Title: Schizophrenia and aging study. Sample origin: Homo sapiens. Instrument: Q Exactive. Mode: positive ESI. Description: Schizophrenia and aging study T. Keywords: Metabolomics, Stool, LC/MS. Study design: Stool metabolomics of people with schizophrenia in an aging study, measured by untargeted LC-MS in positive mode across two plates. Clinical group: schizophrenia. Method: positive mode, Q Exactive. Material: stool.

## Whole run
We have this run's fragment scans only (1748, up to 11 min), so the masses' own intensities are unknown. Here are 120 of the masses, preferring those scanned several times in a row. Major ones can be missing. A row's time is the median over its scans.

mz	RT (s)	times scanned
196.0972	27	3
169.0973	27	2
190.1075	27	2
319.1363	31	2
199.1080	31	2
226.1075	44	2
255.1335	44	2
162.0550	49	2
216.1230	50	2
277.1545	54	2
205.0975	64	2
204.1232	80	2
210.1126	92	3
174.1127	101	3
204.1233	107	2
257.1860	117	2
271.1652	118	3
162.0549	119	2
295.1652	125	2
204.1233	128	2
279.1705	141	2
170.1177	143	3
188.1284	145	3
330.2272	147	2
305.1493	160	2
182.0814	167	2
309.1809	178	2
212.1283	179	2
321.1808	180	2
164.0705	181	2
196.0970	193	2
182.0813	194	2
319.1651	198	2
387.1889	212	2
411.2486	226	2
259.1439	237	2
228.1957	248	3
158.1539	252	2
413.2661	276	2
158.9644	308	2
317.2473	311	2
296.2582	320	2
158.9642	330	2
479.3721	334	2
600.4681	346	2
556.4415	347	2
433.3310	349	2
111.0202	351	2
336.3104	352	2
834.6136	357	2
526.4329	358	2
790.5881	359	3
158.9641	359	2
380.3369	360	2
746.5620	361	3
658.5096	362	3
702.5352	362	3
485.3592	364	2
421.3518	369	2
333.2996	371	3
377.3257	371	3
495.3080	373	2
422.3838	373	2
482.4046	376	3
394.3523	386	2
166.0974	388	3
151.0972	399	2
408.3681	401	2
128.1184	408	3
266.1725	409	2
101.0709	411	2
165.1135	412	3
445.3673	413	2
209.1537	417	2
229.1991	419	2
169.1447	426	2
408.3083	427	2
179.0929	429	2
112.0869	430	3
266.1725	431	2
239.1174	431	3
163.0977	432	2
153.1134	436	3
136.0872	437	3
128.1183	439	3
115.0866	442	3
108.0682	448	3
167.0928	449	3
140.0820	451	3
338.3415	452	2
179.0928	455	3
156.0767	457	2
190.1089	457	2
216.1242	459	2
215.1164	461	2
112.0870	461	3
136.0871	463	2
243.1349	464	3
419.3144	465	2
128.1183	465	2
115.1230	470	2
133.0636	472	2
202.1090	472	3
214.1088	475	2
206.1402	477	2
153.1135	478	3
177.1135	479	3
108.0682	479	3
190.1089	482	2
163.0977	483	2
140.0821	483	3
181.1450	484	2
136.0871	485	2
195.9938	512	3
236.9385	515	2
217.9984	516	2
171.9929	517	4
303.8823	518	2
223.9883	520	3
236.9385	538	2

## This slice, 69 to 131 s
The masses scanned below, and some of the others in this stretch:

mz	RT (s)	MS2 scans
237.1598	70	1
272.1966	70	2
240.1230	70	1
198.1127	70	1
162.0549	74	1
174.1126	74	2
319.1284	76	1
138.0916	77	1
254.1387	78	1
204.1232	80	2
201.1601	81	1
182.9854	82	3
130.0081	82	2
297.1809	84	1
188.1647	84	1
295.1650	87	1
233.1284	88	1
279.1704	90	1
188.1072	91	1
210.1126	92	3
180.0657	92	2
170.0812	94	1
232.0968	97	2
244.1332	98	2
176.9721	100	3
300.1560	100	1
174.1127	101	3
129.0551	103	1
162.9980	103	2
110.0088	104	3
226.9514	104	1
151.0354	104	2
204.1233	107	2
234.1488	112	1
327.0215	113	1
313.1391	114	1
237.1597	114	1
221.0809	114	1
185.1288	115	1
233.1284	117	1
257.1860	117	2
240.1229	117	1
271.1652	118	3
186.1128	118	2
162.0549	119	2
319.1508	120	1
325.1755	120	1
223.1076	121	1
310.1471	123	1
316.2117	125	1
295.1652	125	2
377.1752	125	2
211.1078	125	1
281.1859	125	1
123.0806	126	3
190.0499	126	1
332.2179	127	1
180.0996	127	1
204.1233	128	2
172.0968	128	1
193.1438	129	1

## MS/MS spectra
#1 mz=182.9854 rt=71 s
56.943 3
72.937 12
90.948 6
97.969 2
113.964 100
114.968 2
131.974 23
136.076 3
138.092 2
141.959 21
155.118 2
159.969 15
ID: Reads as inorganic or metal-containing ion.

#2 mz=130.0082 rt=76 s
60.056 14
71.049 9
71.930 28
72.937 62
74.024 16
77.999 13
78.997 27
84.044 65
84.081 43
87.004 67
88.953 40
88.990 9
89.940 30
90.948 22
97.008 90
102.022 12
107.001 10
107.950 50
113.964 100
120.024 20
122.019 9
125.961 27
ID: No annotation.

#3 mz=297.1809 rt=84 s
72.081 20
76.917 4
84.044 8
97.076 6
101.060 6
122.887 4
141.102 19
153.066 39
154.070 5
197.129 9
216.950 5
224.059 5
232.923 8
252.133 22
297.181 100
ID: Composition C15H25N2O4+; not identified further.
Peaks: 297.181 C15H25N2O4+ precursor; 197.129 C10H17N2O2+; 153.066 C7H9N2O2+; 141.102 C7H13N2O+; 101.060 C5H9O2+; 97.076 C5H9N2+; 84.044 C4H6NO+; 72.081 C4H10N+

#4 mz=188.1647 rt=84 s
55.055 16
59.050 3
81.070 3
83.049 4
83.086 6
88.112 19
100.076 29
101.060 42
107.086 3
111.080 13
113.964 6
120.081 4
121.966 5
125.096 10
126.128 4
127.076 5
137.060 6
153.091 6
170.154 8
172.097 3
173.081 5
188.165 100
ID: C10H22NO2+; most likely C10H21NO2 as [M+H]+. No structure assigned.
Peaks: 188.165 C10H22NO2+ precursor; 170.154 C10H20NO+ loss of H2O; 126.128 C8H16N+ loss of C2H6O2; 125.096 C8H13O+; 111.080 C7H11O+; 107.086 C8H11+; 101.060 C5H9O2+ loss of C5H13N; 100.076 C5H10NO+ loss of C5H12O; 88.112 C5H14N+; 83.086 C6H11+; 83.049 C5H7O+; 81.070 C6H9+; 59.050 C3H7O+; 55.055 C4H7+
Candidates for C10H21NO2 [M+H]+, with the chance of each: 5-(3-methylbutylamino)pentanoic acid, CC(C)CCNCCCCC(=O)O (0.06); 5-(pentylamino)pentanoic acid, CCCCCNCCCCC(=O)O (0.04); other (0.90)

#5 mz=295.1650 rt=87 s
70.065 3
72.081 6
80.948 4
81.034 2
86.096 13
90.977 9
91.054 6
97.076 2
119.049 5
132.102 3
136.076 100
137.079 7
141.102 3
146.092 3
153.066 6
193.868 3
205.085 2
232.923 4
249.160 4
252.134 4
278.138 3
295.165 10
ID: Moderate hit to H-Tyr-Ile-OH, CCC(C)C(NC(=O)C(N)Cc1ccc(O)cc1)C(=O)O; C15H22N2O4 as [M+H]+. The formula is firmer than the structure. Ambiguous: H-Tyr-Leu-OH (CC(C)CC(NC(=O)C(N)Cc1ccc(O)cc1)C(=O)O) fits too.
Peaks: 295.165 C15H23N2O4+ precursor; 278.138 C15H20NO4+ loss of NH3; 249.160 C14H21N2O2+ loss of CH2O2; 136.076 C8H10NO+; 132.102 C6H14NO2+; 119.049 C8H7O+; 91.054 C7H7+; 86.096 C5H12N+

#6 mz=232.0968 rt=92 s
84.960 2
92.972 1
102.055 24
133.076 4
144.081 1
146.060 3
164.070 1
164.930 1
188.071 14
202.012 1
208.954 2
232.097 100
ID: Composition C13H14NO3+; not identified further.
Peaks: 232.097 C13H14NO3+ precursor; 188.071 C11H10NO2+ loss of C2H4O; 164.070 C9H10NO2+ loss of C4H4O; 146.060 C9H8NO+ loss of C4H6O2; 144.081 C10H10N+ loss of C3H4O3; 102.055 C4H8NO2+

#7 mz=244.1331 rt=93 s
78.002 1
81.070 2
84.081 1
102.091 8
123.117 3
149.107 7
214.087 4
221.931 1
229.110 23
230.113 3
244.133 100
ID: Composition C15H18NO2+; not identified further.
Peaks: 244.133 C15H18NO2+ precursor; 229.110 C14H15NO2+•; 214.087 C13H12NO2+ loss of C2H6; 123.117 C9H15+; 102.091 C5H12NO+; 84.081 C5H10N+; 81.070 C6H9+
Candidates for C15H17NO2 [M+H]+, with the chance of each: 4-methoxy-N-(4-methoxyphenyl)-N-methylaniline, COc1ccc(N(C)c2ccc(OC)cc2)cc1 (0.13); other (0.87)

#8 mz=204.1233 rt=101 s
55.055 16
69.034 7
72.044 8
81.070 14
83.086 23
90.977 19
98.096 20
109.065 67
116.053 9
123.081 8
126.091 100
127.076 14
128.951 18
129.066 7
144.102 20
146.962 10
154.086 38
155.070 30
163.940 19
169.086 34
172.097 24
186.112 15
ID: Composition C9H18NO4+; not identified further.
Peaks: 186.112 C9H16NO3+ loss of H2O; 172.097 C8H14NO3+ loss of CH4O; 169.086 C9H13O3+ loss of H2O + NH3; 155.070 C8H11O3+; 154.086 C8H12NO2+; 144.102 C7H14NO2+ loss of C2H4O2; 127.076 C7H11O2+ loss of C2H7NO2; 126.091 C7H12NO+ loss of C2H6O3; 123.081 C8H11O+; 109.065 C7H9O+; 98.096 C6H12N+; 83.086 C6H11+; 81.070 C6H9+; 72.044 C3H6NO+; 69.034 C4H5O+; 55.055 C4H7+

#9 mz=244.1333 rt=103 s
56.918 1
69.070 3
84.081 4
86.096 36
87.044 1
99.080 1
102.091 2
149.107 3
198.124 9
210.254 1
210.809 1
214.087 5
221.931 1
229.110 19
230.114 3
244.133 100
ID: C15H18NO2+; most likely C15H17NO2 as [M+H]+. No structure assigned.
Peaks: 244.133 C15H18NO2+ precursor; 229.110 C14H15NO2+•; 214.087 C13H12NO2+ loss of C2H6; 102.091 C5H12NO+; 86.096 C5H12N+; 84.081 C5H10N+; 69.070 C5H9+
Candidates for C15H17NO2 [M+H]+, with the chance of each: 4-methoxy-N-(4-methoxyphenyl)-N-methylaniline, COc1ccc(N(C)c2ccc(OC)cc2)cc1 (0.10); 5,8-dimethoxy-1,2,3,4-tetrahydroacridine, COc1ccc(OC)c2nc3c(cc12)CCCC3 (0.08); other (0.82)

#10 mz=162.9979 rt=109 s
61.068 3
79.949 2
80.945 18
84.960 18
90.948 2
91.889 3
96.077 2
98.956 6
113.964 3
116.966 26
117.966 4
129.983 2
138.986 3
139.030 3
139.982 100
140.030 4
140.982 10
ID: Reads as inorganic or metal-containing ion.

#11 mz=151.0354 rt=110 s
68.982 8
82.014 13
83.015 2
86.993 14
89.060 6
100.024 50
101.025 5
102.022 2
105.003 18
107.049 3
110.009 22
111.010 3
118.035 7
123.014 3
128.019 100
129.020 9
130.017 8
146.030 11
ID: Probably not a sample metabolite as such: magnesium adduct ion, MgC5H7N2O2+.

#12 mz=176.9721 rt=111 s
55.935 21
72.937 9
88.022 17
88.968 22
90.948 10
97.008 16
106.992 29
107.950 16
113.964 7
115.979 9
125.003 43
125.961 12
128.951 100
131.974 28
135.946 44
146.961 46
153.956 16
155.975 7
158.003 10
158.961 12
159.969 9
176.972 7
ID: Reads as inorganic or metal-containing ion.

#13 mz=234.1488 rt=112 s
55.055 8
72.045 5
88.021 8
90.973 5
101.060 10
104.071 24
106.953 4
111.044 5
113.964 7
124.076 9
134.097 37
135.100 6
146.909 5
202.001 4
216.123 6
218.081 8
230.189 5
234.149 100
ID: Composition C14H20NO2+; not identified further.
Peaks: 234.149 C14H20NO2+ precursor; 134.097 C9H12N+; 124.076 C7H10NO+; 111.044 C6H7O2+; 104.071 C4H10NO2+; 101.060 C5H9O2+; 72.045 C3H6NO+; 55.055 C4H7+

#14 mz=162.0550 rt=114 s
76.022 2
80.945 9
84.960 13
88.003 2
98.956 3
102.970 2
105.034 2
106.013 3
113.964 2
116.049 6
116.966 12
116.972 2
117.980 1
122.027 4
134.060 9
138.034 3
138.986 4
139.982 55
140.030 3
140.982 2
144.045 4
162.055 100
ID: Probably not a sample metabolite as such: magnesium adduct ion, MgC3H12N3OS+.

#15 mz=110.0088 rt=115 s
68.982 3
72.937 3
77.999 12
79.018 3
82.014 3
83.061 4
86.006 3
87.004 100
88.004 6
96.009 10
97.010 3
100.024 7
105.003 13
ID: Probably not a sample metabolite as such: magnesium adduct ion, MgC3H4NO2+.

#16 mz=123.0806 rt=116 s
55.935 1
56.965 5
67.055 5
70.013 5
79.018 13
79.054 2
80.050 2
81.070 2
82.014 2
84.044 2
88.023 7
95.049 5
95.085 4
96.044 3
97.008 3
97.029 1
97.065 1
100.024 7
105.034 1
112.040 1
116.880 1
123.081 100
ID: C8H11O+; most likely C8H10O as [M+H]+. No structure assigned.

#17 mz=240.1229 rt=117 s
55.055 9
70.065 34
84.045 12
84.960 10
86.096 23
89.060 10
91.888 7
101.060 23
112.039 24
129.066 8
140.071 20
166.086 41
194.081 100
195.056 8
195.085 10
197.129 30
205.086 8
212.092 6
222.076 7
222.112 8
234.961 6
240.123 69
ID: C12H18NO4+; most likely C12H17NO4 as [M+H]+. No structure assigned.
Peaks: 240.123 C12H18NO4+ precursor; 222.112 C12H16NO3+ loss of H2O; 212.092 C10H14NO4+ loss of C2H4; 205.086 C12H13O3+ loss of H2O + NH3; 194.081 C10H12NO3+ loss of C2H6O; 166.086 C9H12NO2+ loss of C3H6O2; 140.071 C7H10NO2+; 112.039 C5H6NO2+; 101.060 C5H9O2+; 89.060 C4H9O2+; 86.096 C5H12N+; 84.045 C4H6NO+; 70.065 C4H8N+; 55.055 C4H7+

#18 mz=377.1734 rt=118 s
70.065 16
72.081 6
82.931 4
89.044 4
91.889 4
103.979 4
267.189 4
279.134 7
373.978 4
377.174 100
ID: Fragments with one fitting formula: 72.081 C4H10N+, 70.065 C4H8N+. Possible markers: 70.065 (proline immonium). Ranked ion formulas (unconfirmed): C16H29N2O6S+, score 0.19.

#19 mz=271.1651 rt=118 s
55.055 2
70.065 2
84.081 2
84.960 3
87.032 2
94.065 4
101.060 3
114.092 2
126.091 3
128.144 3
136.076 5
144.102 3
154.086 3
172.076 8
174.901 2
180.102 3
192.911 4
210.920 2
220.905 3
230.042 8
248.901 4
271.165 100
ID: Ion formula probably C13H23N2O4+. This scan alone may not settle the call.
Peaks: 271.165 C13H23N2O4+ precursor; 180.102 C10H14NO2+ loss of C3H9NO2; 172.076 C11H10NO+; 154.086 C8H12NO2+; 144.102 C7H14NO2+; 136.076 C8H10NO+; 128.144 C8H18N+; 126.091 C7H12NO+; 114.092 C6H12NO+; 101.060 C5H9O2+; 94.065 C6H8N+; 84.081 C5H10N+; 70.065 C4H8N+; 55.055 C4H7+

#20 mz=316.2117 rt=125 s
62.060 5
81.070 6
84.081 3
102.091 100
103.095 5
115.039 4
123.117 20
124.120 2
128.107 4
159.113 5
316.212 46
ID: C16H30NO5+; most likely C16H29NO5 as [M+H]+. No structure assigned. Class: Fatty Acyls.
Peaks: 316.212 C16H30NO5+ precursor; 123.117 C9H15+; 115.039 C5H7O3+; 102.091 C5H12NO+; 81.070 C6H9+; 62.060 C2H8NO+
Candidates for C16H29NO5 [M+H]+, with the chance of each: COC(=O)CCC(=O)OCCN1C(C)(C)CC(O)CC1(C)C (0.11); CC1(C)CC(OC(=O)CCCC(=O)O)CC(C)(C)N1CCO (in silico) (0.03); COC(=O)CCC(=O)OC1CC(C)(C)N(CCO)C(C)(C)C1 (in silico) (0.03); other (0.83)

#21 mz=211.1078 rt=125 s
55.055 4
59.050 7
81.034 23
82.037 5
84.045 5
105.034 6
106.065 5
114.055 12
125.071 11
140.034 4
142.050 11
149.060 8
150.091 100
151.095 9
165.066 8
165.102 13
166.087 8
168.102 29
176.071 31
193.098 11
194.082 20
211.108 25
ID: C10H15N2O3+; most likely C10H14N2O3 as [M+H]+. No structure assigned.
Peaks: 211.108 C10H15N2O3+ precursor; 194.082 C10H12NO3+ loss of NH3; 193.098 C10H13N2O2+ loss of H2O; 176.071 C10H10NO2+ loss of H2O + NH3; 168.102 C9H14NO2+ loss of HNCO; 166.087 C9H12NO2+ loss of CH3NO; 165.102 C9H13N2O+ loss of CH2O2; 165.066 C8H9N2O2+ loss of C2H6O; 150.091 C9H12NO+ loss of CH3NO2; 149.060 C9H9O2+ loss of CH6N2O; 142.050 C6H8NO3+ loss of C4H7N; 140.034 C6H6NO3+ loss of C4H9N; 125.071 C6H9N2O+ loss of C4H6O2; 114.055 C5H8NO2+ loss of C5H7NO; 106.065 C7H8N+; 105.034 C7H5O+; 84.045 C4H6NO+; 81.034 C5H5O+; 59.050 C3H7O+; 55.055 C4H7+
Candidates for C10H14N2O3 [M+H]+, with the chance of each: NC(=O)c1ccn(CCCCC(=O)O)c1 (in silico) (0.10); other (0.90)

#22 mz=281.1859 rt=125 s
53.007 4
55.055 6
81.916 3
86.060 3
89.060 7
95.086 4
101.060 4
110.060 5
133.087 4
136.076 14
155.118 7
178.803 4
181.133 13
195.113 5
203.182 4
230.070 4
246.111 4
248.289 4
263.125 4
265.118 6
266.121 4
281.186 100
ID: Ion formula probably C15H25N2O3+. Another ion of the same compound would help confirm this.
Peaks: 281.186 C15H25N2O3+ precursor; 195.113 C10H15N2O2+ loss of C5H10O; 181.133 C10H17N2O+; 155.118 C8H15N2O+; 136.076 C8H10NO+; 110.060 C6H8NO+; 101.060 C5H9O2+; 95.086 C7H11+; 86.060 C4H8NO+; 55.055 C4H7+

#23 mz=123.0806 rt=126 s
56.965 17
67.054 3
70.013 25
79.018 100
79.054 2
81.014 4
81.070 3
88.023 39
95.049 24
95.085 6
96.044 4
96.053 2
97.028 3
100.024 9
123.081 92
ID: C8H11O+; most likely C8H10O as [M+H]+. No structure assigned.
Peaks: 123.081 C8H11O+ precursor; 95.085 C7H11+ loss of CO; 95.049 C6H7O+ loss of C2H4; 79.018 C5H3O+ loss of C3H8

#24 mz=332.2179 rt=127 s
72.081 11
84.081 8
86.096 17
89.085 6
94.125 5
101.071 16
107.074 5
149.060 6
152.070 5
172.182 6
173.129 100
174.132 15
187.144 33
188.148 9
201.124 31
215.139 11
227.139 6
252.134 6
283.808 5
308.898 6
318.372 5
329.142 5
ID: C15H30N3O5+; most likely C15H29N3O5 as [M+H]+. No structure assigned.
Peaks: 252.134 C12H18N3O3+; 227.139 C11H19N2O3+; 215.139 C10H19N2O3+; 201.124 C9H17N2O3+; 187.144 C9H19N2O2+; 173.129 C8H17N2O2+; 152.070 C8H10NO2+; 149.060 C9H9O2+; 101.071 C4H9N2O+; 86.096 C5H12N+; 84.081 C5H10N+; 72.081 C4H10N+
Candidates for C15H29N3O5 [M+H]+, with the chance of each: Thr-Val-Ile, CCC(C)C(NC(=O)C(NC(=O)C(N)C(C)O)C(C)C)C(=O)O (0.13); Thr-Val-Leu, CC(C)CC(NC(=O)C(NC(=O)C(N)C(C)O)C(C)C)C(=O)O (0.11); other (0.76)

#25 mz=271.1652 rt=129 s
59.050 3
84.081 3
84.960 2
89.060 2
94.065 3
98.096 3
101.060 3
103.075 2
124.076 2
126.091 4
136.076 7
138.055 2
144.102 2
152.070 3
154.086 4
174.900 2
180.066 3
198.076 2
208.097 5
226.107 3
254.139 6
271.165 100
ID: Ion formula probably C13H23N2O4+.
Peaks: 271.165 C13H23N2O4+ precursor; 254.139 C13H20NO4+ loss of NH3; 226.107 C11H16NO4+ loss of C2H7N; 208.097 C11H14NO3+; 198.076 C9H12NO4+ loss of C4H11N; 154.086 C8H12NO2+; 152.070 C8H10NO2+; 144.102 C7H14NO2+; 138.055 C7H8NO2+; 136.076 C8H10NO+; 126.091 C7H12NO+; 124.076 C7H10NO+; 103.075 C5H11O2+; 101.060 C5H9O2+; 98.096 C6H12N+; 94.065 C6H8N+; 89.060 C4H9O2+; 84.081 C5H10N+; 59.050 C3H7O+

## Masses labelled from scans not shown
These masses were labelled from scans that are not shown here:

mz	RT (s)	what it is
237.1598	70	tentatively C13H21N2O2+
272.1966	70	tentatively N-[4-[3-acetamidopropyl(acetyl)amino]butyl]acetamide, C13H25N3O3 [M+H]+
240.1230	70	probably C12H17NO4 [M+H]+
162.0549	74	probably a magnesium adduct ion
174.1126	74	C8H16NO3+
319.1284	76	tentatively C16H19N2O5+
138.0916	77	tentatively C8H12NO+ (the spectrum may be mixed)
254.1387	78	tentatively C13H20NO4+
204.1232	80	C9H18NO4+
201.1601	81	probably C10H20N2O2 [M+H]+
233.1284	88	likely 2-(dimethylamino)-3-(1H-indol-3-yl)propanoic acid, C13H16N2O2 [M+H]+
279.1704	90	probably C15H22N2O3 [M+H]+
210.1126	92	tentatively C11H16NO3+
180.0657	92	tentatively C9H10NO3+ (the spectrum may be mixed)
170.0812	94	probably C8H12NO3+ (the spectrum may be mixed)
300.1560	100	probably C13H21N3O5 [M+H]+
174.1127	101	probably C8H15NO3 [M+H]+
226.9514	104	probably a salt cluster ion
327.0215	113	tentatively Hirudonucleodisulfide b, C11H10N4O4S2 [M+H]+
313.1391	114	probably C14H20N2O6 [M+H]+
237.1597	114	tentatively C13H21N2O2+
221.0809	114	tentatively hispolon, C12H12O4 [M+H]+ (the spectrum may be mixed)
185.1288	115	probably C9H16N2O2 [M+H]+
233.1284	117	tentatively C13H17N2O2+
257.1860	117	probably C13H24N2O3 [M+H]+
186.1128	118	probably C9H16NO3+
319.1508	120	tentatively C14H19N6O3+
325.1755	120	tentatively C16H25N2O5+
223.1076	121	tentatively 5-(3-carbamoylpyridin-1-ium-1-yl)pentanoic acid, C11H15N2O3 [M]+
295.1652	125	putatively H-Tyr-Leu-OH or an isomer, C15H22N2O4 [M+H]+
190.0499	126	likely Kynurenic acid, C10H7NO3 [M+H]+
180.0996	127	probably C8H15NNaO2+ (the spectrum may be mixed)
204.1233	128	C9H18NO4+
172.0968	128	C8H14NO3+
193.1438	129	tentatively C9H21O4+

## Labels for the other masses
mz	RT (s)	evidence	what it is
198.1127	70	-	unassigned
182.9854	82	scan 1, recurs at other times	probably an inorganic or metal-containing ion (perhaps background, or a peak's tail)
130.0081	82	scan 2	unassigned
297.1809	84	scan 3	C15H25N2O4+
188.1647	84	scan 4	probably C10H21NO2 [M+H]+
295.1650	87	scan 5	tentatively H-Tyr-Ile-OH or an isomer, C15H22N2O4 [M+H]+
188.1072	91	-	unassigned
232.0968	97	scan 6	C13H14NO3+
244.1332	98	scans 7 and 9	probably C15H17NO2 [M+H]+
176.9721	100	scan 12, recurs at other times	probably an inorganic or metal-containing ion (perhaps background, or a peak's tail)
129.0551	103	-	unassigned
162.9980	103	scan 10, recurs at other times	probably an inorganic or metal-containing ion (perhaps background, or a peak's tail)
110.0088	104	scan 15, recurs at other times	probably a magnesium adduct ion (perhaps background, or a peak's tail)
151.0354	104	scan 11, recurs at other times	probably a magnesium adduct ion (perhaps background, or a peak's tail)
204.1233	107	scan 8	C9H18NO4+
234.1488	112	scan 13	C14H20NO2+
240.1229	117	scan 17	probably C12H17NO4 [M+H]+
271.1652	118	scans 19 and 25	tentatively C13H23N2O4+
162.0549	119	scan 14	probably a magnesium adduct ion
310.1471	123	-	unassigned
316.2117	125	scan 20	probably C16H29NO5 [M+H]+
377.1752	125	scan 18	unassigned
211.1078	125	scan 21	probably C10H14N2O3 [M+H]+
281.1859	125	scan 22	tentatively C15H25N2O3+
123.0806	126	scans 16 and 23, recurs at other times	probably C8H10O [M+H]+ (perhaps background, or a peak's tail)
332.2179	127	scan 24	probably C15H29N3O5 [M+H]+